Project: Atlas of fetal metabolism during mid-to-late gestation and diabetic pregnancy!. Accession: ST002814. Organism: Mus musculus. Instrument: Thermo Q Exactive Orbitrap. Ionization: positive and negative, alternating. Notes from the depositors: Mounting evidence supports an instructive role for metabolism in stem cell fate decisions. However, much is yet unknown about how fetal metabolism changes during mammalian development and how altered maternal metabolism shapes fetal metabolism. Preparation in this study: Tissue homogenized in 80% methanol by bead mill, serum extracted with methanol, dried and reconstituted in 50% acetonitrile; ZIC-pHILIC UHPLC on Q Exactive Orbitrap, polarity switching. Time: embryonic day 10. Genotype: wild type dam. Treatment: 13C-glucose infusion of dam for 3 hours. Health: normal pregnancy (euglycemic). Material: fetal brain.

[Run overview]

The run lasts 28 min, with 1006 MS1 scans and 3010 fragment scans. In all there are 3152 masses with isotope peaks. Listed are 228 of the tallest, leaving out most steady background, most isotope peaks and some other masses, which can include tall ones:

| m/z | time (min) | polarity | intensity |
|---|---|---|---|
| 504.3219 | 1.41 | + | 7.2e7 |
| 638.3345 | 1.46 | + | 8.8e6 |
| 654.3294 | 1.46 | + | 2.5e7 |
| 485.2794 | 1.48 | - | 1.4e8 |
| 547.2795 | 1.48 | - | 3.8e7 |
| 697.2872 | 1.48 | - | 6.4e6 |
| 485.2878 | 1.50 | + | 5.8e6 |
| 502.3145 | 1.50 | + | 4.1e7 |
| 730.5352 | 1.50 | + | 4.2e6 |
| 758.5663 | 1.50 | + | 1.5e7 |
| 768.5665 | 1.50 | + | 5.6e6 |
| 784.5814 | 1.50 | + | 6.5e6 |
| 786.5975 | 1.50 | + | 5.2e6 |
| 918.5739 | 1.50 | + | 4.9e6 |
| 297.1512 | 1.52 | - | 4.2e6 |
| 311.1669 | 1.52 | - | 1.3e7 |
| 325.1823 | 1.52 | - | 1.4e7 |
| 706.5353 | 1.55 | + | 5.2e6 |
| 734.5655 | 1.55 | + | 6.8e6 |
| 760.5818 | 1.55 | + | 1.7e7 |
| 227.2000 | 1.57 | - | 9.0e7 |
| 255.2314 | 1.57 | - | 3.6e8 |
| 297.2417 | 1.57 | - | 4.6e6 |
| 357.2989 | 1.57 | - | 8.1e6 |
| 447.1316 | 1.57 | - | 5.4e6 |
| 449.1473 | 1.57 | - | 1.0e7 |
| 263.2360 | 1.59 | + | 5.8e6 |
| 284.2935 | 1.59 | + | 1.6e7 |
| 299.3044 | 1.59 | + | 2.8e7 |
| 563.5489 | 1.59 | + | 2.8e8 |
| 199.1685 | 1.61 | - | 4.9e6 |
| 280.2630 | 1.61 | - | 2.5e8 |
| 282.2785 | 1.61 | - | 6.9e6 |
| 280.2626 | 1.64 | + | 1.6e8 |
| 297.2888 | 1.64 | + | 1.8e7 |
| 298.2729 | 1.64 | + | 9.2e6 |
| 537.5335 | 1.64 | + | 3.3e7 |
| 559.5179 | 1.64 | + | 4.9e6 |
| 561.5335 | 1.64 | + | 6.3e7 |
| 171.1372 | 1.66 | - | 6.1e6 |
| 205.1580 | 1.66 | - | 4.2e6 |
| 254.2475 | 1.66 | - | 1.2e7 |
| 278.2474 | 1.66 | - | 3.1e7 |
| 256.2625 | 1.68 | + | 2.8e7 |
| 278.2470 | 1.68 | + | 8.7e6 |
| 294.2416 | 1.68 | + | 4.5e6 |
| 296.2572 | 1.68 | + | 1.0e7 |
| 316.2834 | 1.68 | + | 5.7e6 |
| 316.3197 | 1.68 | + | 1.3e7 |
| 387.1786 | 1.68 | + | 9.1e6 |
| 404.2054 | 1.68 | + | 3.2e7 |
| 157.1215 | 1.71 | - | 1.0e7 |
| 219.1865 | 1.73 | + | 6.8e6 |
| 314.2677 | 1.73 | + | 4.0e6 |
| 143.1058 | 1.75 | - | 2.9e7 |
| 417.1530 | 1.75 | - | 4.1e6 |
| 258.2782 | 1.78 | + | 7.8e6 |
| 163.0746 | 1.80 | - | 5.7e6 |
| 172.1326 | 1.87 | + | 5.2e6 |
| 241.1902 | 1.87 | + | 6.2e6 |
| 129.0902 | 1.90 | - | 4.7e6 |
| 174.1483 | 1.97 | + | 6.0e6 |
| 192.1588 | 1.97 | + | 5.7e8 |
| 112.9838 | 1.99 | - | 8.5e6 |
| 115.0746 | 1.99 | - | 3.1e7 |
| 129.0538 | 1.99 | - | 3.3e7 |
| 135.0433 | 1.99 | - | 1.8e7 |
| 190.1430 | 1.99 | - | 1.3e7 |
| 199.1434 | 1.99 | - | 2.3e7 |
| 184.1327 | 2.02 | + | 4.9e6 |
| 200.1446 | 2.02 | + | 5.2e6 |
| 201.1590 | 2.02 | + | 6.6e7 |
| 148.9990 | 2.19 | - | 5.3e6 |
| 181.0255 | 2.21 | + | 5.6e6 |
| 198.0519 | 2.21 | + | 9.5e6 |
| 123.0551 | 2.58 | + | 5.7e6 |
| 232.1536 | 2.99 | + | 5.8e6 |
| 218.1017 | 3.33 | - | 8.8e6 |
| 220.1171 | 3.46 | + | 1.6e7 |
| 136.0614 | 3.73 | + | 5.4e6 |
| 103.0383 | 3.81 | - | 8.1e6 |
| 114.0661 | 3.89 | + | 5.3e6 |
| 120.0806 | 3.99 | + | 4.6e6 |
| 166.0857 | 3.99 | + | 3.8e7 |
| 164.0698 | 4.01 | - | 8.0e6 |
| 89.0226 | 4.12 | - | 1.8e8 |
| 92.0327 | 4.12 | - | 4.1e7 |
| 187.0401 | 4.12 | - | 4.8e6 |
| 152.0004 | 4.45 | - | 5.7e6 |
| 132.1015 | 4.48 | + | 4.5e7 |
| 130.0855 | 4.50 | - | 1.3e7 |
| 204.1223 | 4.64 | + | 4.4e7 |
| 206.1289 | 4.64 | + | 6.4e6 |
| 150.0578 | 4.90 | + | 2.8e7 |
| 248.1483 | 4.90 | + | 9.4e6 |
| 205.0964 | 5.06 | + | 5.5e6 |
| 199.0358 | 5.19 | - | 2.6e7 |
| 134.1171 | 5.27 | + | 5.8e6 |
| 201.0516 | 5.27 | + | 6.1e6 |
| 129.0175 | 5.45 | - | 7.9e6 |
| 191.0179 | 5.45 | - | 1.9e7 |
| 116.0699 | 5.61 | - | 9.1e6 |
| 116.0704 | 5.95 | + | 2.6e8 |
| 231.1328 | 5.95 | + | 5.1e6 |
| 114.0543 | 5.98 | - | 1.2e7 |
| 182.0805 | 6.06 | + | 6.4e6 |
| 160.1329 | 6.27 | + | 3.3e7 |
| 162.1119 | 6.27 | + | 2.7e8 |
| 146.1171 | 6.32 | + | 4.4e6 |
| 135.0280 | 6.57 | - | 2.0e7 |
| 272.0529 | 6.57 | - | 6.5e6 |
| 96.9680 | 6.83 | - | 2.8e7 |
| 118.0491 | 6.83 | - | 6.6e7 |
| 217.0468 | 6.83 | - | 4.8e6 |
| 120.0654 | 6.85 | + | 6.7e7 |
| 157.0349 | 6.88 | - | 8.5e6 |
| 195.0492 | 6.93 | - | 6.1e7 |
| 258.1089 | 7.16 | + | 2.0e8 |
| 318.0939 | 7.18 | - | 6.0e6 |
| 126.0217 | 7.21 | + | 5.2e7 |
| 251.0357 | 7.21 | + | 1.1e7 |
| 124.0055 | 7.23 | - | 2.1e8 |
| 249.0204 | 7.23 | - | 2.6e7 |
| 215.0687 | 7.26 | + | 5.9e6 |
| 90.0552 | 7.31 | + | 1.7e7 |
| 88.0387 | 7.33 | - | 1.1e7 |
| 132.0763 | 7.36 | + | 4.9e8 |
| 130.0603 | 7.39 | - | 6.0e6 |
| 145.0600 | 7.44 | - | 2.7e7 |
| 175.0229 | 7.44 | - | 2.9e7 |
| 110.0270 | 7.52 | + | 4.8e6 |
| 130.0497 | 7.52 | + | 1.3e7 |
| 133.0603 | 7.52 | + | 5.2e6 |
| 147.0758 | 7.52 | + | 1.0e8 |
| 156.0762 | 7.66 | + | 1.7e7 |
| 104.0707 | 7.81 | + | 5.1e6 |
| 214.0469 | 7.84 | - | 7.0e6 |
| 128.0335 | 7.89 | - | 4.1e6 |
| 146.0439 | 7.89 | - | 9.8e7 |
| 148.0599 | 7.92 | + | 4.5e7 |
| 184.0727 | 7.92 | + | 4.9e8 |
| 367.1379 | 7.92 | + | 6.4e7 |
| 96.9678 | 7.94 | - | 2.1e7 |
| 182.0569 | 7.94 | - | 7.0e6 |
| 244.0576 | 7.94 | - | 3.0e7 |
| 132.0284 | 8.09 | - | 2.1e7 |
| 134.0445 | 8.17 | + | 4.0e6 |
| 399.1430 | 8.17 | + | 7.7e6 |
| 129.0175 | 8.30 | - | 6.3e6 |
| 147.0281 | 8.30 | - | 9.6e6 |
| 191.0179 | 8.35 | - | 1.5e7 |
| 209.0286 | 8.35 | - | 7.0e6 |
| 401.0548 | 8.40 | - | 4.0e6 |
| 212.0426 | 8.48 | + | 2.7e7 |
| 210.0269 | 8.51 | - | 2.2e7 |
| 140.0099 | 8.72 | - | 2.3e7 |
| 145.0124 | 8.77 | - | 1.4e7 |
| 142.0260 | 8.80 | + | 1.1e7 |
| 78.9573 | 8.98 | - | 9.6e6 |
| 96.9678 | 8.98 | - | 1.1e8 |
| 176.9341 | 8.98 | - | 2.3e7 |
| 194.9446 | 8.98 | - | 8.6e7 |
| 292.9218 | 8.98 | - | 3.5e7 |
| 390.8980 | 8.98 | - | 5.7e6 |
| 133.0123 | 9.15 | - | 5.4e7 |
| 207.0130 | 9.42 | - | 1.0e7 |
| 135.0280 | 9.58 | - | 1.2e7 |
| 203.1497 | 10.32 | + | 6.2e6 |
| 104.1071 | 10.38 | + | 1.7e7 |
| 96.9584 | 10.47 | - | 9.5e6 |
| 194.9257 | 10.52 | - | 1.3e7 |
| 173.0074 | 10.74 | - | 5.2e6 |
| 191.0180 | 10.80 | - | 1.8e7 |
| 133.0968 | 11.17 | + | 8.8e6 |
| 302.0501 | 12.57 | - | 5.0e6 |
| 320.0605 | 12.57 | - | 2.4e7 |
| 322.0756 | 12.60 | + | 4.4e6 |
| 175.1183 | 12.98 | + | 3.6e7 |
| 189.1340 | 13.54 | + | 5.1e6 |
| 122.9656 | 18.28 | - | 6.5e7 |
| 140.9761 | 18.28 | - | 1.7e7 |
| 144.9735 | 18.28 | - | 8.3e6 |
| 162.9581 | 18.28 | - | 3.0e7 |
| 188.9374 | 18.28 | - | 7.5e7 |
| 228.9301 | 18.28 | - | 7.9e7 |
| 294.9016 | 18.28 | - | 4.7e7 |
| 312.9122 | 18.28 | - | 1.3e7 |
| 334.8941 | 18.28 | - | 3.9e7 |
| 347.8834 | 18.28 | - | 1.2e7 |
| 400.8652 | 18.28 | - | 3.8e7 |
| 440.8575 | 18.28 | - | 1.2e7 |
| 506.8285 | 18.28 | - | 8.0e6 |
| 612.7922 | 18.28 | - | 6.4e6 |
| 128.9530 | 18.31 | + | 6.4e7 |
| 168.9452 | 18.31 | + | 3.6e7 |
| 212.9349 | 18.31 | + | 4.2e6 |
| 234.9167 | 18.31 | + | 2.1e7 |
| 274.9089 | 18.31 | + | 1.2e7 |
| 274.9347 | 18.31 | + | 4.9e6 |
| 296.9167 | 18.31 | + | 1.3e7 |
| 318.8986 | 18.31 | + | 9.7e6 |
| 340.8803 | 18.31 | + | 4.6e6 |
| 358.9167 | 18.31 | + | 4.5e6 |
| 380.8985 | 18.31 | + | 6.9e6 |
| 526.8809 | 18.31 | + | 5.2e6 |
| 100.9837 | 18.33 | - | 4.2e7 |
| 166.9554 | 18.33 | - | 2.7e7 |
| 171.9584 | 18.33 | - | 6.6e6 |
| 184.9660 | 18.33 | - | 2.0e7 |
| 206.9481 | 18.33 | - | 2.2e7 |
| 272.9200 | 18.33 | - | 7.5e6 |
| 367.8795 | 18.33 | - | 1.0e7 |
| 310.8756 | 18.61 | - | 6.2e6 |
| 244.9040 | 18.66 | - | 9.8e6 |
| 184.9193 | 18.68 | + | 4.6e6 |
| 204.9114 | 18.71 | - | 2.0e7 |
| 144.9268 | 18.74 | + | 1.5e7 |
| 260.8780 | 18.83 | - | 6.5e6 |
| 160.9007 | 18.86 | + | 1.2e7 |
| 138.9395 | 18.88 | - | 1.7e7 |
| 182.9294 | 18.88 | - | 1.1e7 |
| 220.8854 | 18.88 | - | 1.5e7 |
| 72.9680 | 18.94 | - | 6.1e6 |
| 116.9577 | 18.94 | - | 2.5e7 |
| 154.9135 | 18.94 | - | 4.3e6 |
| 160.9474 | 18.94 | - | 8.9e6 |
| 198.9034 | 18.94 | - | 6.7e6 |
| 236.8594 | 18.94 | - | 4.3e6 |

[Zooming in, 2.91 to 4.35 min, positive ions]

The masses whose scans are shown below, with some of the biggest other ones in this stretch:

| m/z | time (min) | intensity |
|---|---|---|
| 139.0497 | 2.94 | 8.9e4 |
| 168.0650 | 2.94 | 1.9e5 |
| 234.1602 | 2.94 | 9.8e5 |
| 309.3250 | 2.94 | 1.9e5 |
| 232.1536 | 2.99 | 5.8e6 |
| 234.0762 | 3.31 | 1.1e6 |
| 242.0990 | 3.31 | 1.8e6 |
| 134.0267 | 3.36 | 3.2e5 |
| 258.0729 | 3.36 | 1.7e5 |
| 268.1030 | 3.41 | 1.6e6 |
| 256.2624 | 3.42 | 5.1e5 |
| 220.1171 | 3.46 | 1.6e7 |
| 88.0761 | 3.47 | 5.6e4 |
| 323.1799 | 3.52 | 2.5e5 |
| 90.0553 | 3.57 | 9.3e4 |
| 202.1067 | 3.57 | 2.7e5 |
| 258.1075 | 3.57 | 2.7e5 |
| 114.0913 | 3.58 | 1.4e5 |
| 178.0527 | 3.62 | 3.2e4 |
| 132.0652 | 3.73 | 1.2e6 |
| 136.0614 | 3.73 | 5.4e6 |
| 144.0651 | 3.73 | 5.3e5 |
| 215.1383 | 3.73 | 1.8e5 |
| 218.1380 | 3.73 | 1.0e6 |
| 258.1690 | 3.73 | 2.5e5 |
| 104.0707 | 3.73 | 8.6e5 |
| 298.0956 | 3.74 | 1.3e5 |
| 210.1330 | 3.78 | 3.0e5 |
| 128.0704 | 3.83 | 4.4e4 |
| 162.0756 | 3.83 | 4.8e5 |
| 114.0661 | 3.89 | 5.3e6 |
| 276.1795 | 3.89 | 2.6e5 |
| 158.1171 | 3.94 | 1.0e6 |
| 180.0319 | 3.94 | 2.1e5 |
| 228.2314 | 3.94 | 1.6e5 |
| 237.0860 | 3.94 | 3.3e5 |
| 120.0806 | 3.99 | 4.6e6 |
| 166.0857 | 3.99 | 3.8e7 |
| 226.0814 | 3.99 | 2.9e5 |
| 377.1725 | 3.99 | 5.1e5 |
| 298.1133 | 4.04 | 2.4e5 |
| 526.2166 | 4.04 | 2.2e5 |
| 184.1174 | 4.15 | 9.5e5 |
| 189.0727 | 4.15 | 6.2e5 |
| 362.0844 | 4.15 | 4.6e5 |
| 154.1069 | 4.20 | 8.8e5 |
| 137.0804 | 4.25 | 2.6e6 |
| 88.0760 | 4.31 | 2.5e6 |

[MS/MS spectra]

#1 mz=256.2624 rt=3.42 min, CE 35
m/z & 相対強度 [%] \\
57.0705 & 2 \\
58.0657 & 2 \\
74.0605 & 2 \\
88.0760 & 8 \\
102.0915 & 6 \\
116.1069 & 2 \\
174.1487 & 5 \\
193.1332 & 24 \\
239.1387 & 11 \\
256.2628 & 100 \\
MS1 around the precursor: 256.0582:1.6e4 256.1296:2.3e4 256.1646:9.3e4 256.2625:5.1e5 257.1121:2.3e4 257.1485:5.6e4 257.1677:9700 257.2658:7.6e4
[M+H]+ of C16H33NO; probably Palmitamide, CCCCCCCCCCCCCCCC(N)=O or a near isomer.

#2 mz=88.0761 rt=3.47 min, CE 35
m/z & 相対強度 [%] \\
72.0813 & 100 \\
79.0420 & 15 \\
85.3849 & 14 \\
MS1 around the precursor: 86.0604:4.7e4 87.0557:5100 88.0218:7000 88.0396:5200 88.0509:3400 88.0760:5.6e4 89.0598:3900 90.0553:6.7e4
Ion formula C4H10NO+; adduct and structure open. This scan alone may not settle the call.

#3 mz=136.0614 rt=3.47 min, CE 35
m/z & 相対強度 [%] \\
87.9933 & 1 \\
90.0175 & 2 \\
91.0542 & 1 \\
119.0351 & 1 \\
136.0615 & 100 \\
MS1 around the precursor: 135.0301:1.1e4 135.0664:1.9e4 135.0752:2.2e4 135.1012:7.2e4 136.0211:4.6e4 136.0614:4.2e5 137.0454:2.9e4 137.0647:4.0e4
Ion formula C5H6N5+; adduct and structure open.

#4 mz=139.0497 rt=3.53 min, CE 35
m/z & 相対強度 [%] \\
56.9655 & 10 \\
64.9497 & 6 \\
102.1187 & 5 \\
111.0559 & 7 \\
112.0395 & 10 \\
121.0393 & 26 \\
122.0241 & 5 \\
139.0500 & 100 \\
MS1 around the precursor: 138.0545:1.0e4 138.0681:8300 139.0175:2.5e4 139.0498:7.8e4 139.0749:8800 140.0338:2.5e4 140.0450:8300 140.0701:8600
Ion C6H7N2O2+, likely [M+H]+ of C6H6N2O2; structure open. Confidence 0.82.
Ranked candidates for C6H6N2O2 [M+H]+:
- 2-aminonicotinic acid, Nc1ncccc1C(=O)O, p=25%
- 5H-1,3-diazepine-6-carboxylic acid, O=C(O)C1=CN=CN=CC1, p=5%
- none of these, p=70%
Assigned peaks:
- 139.0500: C6H7N2O2+ precursor
- 122.0241: C6H4NO2+ loss of NH3
- 121.0393: C6H5N2O+ loss of H2O
- 112.0395: C5H6NO2+ loss of HCN
- 111.0559: C5H7N2O+ loss of CO

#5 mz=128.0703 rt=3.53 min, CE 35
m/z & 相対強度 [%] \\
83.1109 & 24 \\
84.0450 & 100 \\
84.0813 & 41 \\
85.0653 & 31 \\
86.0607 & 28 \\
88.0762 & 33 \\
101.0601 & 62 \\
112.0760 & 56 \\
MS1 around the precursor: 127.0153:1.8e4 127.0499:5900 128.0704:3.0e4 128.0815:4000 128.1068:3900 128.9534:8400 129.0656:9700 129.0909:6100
Best ion formula, uncertain: C6H10NO2+. Confidence 0.73.
Assigned peaks:
- 101.0601: C5H9O2+ loss of HCN
- 86.0607: C4H8NO+ loss of C2H2O
- 85.0653: C5H9O+ loss of HNCO
- 84.0813: C5H10N+ loss of CO2
- 84.0450: C4H6NO+ loss of C2H4O

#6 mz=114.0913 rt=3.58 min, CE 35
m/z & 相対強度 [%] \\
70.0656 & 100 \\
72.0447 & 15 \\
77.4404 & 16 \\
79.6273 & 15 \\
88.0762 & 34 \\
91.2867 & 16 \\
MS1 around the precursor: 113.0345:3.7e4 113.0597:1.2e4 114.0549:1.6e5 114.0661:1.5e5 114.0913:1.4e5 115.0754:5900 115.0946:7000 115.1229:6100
Ion C6H12NO+, likely [M+H]+ of C6H11NO; structure open. Confidence 0.78. The spectrum may be mixed.
Ranked candidates for C6H11NO [M+H]+:
- 2,4,5-trimethyl-2,5-dihydro-1,3-oxazole, CC1=NC(C)OC1C, p=26%
- none of these, p=74%
Assigned peaks:
- 88.0762: C4H10NO+ loss of C2H2
- 72.0447: C3H6NO+ loss of C3H6
- 70.0656: C4H8N+ loss of C2H4O

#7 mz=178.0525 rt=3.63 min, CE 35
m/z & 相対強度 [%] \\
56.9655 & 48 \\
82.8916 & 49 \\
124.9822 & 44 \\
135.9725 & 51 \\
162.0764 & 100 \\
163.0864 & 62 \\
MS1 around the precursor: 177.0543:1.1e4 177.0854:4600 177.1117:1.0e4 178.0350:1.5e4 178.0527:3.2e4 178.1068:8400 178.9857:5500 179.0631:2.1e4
Ion formula C6H12NO3S+; adduct and structure open. This scan alone may not settle the call. Some main peaks are unassigned, so the spectrum may be mixed.

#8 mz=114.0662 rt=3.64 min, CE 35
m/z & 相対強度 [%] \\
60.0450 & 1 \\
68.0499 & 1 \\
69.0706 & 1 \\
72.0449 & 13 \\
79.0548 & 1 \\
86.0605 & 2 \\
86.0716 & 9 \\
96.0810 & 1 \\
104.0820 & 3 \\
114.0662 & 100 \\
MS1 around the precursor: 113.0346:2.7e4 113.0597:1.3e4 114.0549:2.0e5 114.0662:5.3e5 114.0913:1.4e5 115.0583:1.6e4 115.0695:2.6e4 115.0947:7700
Tentatively Creatinine, CN1CC(=O)NC1=N or a related isomer (C4H7N3O, [M+H]+). Confidence 0.51.
Ranked candidates:
- Creatinine, CN1CC(=O)NC1=N as [M+H]+, p=26%
- Creatine, CN(CC(=O)O)C(=N)N as [M+H-H2O]+, p=7%
- none of these, p=67%
Assigned peaks:
- 114.0662: C4H8N3O+ precursor
- 86.0716: C3H8N3+ loss of CO
- 72.0449: C3H6NO+ loss of CH2N2
- 60.0450: C2H6NO+ loss of C2H2N2

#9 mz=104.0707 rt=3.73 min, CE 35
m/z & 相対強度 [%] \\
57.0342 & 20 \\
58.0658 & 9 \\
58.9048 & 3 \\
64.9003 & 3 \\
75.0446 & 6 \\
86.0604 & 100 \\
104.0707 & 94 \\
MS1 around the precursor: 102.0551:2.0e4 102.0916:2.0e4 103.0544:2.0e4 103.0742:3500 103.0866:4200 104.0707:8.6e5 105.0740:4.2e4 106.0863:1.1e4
Tentatively 3-aminoisobutanoic acid, CC(CN)C(=O)O or a related isomer (C4H9NO2, [M+H]+). Confidence 0.70.
Ranked candidates for C4H9NO2 [M+H]+:
- 3-aminoisobutanoic acid, CC(CN)C(=O)O, p=40%
- none of these, p=60%
Assigned peaks:
- 104.0707: C4H10NO2+ precursor
- 86.0604: C4H8NO+ loss of H2O
- 75.0446: C3H7O2+ loss of CH3N
- 58.0658: C3H8N+ loss of CH2O2
- 57.0342: C3H5O+ loss of CH5NO

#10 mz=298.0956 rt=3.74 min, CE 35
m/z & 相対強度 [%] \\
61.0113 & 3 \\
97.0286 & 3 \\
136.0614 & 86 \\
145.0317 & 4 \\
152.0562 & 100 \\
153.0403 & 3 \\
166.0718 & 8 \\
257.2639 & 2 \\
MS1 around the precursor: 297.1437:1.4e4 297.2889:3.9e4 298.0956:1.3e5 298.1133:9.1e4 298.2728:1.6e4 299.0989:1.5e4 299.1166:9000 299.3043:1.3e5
Tentatively 5'-methylthioadenosine, CSCC1OC(n2cnc3c(N)ncnc32)C(O)C1O (C11H15N5O3S, [M+H]+). This scan alone may not settle the call. Confidence 0.63.
Ranked candidates for C11H15N5O3S [M+H]+:
- 5'-methylthioadenosine, CSCC1OC(n2cnc3c(N)ncnc32)C(O)C1O, p=63%
- none of these, p=37%
Assigned peaks:
- 166.0718: C6H8N5O+
- 152.0562: C5H6N5O+
- 136.0614: C5H6N5+

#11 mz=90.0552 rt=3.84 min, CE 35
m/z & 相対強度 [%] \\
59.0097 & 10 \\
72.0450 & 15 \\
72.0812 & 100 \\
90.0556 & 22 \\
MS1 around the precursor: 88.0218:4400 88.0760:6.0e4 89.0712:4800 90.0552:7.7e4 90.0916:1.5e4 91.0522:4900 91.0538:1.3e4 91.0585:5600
Ion formula C3H8NO2+; adduct and structure open. This scan alone may not settle the call.

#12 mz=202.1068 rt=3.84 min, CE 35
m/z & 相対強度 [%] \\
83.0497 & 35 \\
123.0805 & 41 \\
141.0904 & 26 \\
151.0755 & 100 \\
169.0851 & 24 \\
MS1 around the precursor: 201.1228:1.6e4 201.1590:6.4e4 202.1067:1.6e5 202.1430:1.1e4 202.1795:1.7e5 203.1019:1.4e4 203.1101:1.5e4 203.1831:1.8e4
Ion formula C9H16NO4+; adduct and structure open. This scan alone may not settle the call. The spectrum may be mixed.

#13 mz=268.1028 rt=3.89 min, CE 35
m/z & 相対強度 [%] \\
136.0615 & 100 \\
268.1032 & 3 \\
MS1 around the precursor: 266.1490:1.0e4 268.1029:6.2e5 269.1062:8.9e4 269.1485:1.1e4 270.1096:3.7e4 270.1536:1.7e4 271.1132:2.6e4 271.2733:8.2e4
Ion C10H14N5O4+, likely [M+H]+ of C10H13N5O4; structure open. Confidence 0.72.
Ranked candidates for C10H13N5O4 [M+H]+:
- Adenosine, Nc1ncnc2c1ncn2C1OC(CO)C(O)C1O, p=27%
- 2-(hydroxymethyl)-5-(2-imino-1H-purin-9-yl)oxolane-3,4-diol, N=c1nc2c(c[nH]1)ncn2C1OC(CO)C(O)C1O, p=5%
- 2-(6-aminopurin-9-yl)-5-methoxyoxolane-3,4-diol, COC1OC(n2cnc3c(N)ncnc32)C(O)C1O, p=4%
- Nc1nncc2c1ncn2C1OC(CO)C(O)C1O, p=3%
- none of these, p=61%
Assigned peaks:
- 268.1032: C10H14N5O4+ precursor
- 136.0615: C5H6N5+

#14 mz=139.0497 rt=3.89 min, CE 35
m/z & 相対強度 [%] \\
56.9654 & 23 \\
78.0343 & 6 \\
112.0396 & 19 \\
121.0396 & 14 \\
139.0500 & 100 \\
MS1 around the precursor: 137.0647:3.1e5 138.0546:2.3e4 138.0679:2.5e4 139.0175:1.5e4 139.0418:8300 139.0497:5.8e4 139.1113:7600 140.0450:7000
Ion C6H7N2O2+, likely [M+H]+ of C6H6N2O2; structure open. Confidence 0.82.
Ranked candidates for C6H6N2O2 [M+H]+:
- 2-aminonicotinic acid, Nc1ncccc1C(=O)O, p=13%
- 6-oxo-1H-pyridine-3-carboxamide, NC(=O)c1ccc(=O)[nH]c1, p=5%
- 5H-1,3-diazepine-6-carboxylic acid, O=C(O)C1=CN=CN=CC1, p=5%
- 6-aminonicotinic acid, Nc1ccc(C(=O)O)cn1, p=3%
- none of these, p=74%
Assigned peaks:
- 139.0500: C6H7N2O2+ precursor
- 121.0396: C6H5N2O+ loss of H2O
- 112.0396: C5H6NO2+ loss of HCN
- 78.0343: C5H4N+ loss of CH3NO2

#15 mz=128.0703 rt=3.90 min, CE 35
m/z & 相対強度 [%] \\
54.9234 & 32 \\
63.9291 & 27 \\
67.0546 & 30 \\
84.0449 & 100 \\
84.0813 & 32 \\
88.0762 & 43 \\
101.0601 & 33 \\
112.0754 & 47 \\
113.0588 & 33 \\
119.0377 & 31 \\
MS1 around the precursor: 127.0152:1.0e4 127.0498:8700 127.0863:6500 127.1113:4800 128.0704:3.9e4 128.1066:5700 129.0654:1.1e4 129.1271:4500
Best ion formula, uncertain: C6H10NO2+. Confidence 0.73.
Assigned peaks:
- 101.0601: C5H9O2+ loss of HCN
- 84.0813: C5H10N+ loss of CO2
- 84.0449: C4H6NO+ loss of C2H4O
- 67.0546: C5H7+ loss of CH3NO2

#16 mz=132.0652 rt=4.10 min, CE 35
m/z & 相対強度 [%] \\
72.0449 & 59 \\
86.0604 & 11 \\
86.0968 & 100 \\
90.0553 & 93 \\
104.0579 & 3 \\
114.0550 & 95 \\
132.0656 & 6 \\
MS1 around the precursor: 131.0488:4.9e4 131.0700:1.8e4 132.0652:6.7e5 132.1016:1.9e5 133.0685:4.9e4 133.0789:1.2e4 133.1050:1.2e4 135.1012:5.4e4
Ion C5H10NO3+, likely [M+H]+ of C5H9NO3; structure open. Confidence 0.98. Likely class: Carboxylic acids and derivatives.
Ranked candidates for C5H9NO3 [M+H]+:
- N-Acetyl-beta-alanine, CC(=O)NCCC(=O)O, p=43%
- N-acetylalanine, CC(=O)NC(C)C(=O)O, p=14%
- none of these, p=43%
Assigned peaks:
- 132.0656: C5H10NO3+ precursor
- 114.0550: C5H8NO2+ loss of H2O
- 90.0553: C3H8NO2+ loss of C2H2O
- 86.0604: C4H8NO+ loss of CH2O2
- 72.0449: C3H6NO+ loss of C2H4O2

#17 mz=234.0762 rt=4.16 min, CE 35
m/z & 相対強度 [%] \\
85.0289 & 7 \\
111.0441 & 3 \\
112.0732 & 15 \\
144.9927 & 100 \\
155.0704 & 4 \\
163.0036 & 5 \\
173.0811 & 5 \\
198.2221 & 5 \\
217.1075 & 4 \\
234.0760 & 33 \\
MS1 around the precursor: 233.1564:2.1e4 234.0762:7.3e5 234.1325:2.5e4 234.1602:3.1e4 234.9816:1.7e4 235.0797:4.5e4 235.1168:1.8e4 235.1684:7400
Tentatively C[N+](C)(CCO)CCCS(=O)(=O)[O-] (C7H17NO4S, [M+Na]+). Confidence 0.56. Likely class: Organic sulfonic acids and derivatives.
Ranked candidates for C7H17NO4S [M+Na]+:
- C[N+](C)(CCO)CCCS(=O)(=O)[O-], p=56%
- none of these, p=44%
Assigned peaks:
- 234.0760: C7H17NNaO4S+ precursor
- 163.0036: C3H8NaO4S+ loss of C4H9N
- 144.9927: C3H6NaO3S+ loss of C4H11NO
- 112.0732: C4H11NNaO+
- 85.0289: C4H5O2+

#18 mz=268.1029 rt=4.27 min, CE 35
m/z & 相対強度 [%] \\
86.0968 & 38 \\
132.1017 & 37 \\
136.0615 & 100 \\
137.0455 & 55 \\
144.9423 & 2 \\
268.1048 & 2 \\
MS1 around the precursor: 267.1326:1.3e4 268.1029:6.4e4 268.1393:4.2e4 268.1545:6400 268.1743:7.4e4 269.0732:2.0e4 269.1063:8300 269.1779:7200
Likely Adenosine, Nc1ncnc2c1ncn2C1OC(CO)C(O)C1O (C10H13N5O4, [M+H]+). Confidence 0.77. Likely class: Purine nucleosides. The spectrum may be mixed.
Ranked candidates for C10H13N5O4 [M+H]+:
- Adenosine, Nc1ncnc2c1ncn2C1OC(CO)C(O)C1O, p=77%
- none of these, p=23%
Assigned peaks:
- 268.1048: C10H14N5O4+ precursor
- 137.0455: C5H5N4O+
- 136.0615: C5H6N5+ protonated adenine

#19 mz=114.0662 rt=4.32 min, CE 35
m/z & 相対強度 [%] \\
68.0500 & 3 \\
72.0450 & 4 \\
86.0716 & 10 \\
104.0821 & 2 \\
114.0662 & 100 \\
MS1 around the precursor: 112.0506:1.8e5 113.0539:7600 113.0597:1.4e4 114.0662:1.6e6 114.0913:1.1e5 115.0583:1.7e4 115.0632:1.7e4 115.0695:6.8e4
Tentatively Creatinine, CN1CC(=O)NC1=N (C4H7N3O, [M+H]+). Confidence 0.59.
Ranked candidates:
- Creatinine, CN1CC(=O)NC1=N as [M+H]+, p=59%
- Creatine, CN(CC(=O)O)C(=N)N as [M+H-H2O]+, p=5%
- none of these, p=36%
Assigned peaks:
- 114.0662: C4H8N3O+ precursor
- 86.0716: C3H8N3+ loss of CO
- 72.0450: C3H6NO+ loss of CH2N2

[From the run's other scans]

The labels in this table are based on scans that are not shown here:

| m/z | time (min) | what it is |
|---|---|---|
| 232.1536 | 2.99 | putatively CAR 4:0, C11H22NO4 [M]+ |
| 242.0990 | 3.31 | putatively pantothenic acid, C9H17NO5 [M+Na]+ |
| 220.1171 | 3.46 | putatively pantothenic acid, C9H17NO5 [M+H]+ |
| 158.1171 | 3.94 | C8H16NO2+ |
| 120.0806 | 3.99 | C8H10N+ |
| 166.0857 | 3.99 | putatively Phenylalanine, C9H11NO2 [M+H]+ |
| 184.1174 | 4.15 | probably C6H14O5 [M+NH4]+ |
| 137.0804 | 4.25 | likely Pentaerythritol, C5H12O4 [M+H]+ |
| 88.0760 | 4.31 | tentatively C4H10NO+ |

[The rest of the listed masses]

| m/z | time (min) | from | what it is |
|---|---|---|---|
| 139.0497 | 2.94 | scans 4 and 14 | probably C6H6N2O2 [M+H]+ |
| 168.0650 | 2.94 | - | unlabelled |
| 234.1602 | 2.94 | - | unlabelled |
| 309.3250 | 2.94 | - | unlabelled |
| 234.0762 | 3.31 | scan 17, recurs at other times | tentatively C[N+](C)(CCO)CCCS(=O)(=O)[O-], C7H17NO4S [M+Na]+, usually a lab contaminant (perhaps background, or a peak's tail) |
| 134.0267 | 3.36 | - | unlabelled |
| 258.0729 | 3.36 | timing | probably [M+K]+ of the molecule that gives 242.0990 (putatively pantothenic acid) |
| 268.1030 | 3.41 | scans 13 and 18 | likely Adenosine, C10H13N5O4 [M+H]+ (the spectrum may be mixed) |
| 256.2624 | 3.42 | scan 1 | likely Palmitamide or an isomer, C16H33NO [M+H]+, usually a lab contaminant |
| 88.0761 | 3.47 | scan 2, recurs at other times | probably C4H10NO+ (perhaps background, or a peak's tail) |
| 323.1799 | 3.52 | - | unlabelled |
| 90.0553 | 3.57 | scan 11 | probably C3H8NO2+ |
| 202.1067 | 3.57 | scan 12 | probably C9H16NO4+ (the spectrum may be mixed) |
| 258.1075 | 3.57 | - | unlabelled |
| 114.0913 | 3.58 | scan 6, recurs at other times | probably C6H11NO [M+H]+ (the spectrum may be mixed) (perhaps background, or a peak's tail) |
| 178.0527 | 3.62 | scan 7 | probably C6H12NO3S+ (the spectrum may be mixed) |
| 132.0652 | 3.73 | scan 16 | probably C5H9NO3 [M+H]+ |
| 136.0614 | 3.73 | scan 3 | probably C5H6N5+ |
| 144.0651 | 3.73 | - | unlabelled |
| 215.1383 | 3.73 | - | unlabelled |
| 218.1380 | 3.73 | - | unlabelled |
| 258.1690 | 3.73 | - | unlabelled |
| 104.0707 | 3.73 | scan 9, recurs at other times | tentatively 3-aminoisobutanoic acid or an isomer, C4H9NO2 [M+H]+ (perhaps background, or a peak's tail) |
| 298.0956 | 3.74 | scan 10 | tentatively 5'-methylthioadenosine, C11H15N5O3S [M+H]+ |
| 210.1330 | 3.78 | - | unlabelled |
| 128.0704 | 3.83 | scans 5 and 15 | tentatively C6H10NO2+ |
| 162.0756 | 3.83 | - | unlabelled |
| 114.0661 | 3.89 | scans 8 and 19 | tentatively Creatinine or an isomer, C4H7N3O [M+H]+ |
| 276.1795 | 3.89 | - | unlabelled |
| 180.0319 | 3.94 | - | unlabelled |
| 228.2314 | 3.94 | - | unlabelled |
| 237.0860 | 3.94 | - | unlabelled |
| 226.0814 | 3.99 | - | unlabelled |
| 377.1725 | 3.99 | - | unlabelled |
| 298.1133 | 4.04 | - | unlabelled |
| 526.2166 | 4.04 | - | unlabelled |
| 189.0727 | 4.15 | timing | probably [M+Na]+ of the molecule that gives 184.1174 (C6H14O5) |
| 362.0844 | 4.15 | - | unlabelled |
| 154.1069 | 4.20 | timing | probably [M+NH4]+ of the molecule that gives 137.0804 (likely Pentaerythritol) |

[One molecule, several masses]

- At 3.31 min, 2 masses probably come from one molecule, putatively pantothenic acid (C9H17NO5): 242.0990 [M+Na]+ and 258.0729 [M+K]+.
- At 4.15 min, 2 masses probably come from one molecule, C6H14O5: 184.1174 [M+NH4]+ and 189.0727 [M+Na]+.
- At 4.25 min, 2 masses probably come from one molecule, likely Pentaerythritol (C5H12O4): 137.0804 [M+H]+ and 154.1069 [M+NH4]+.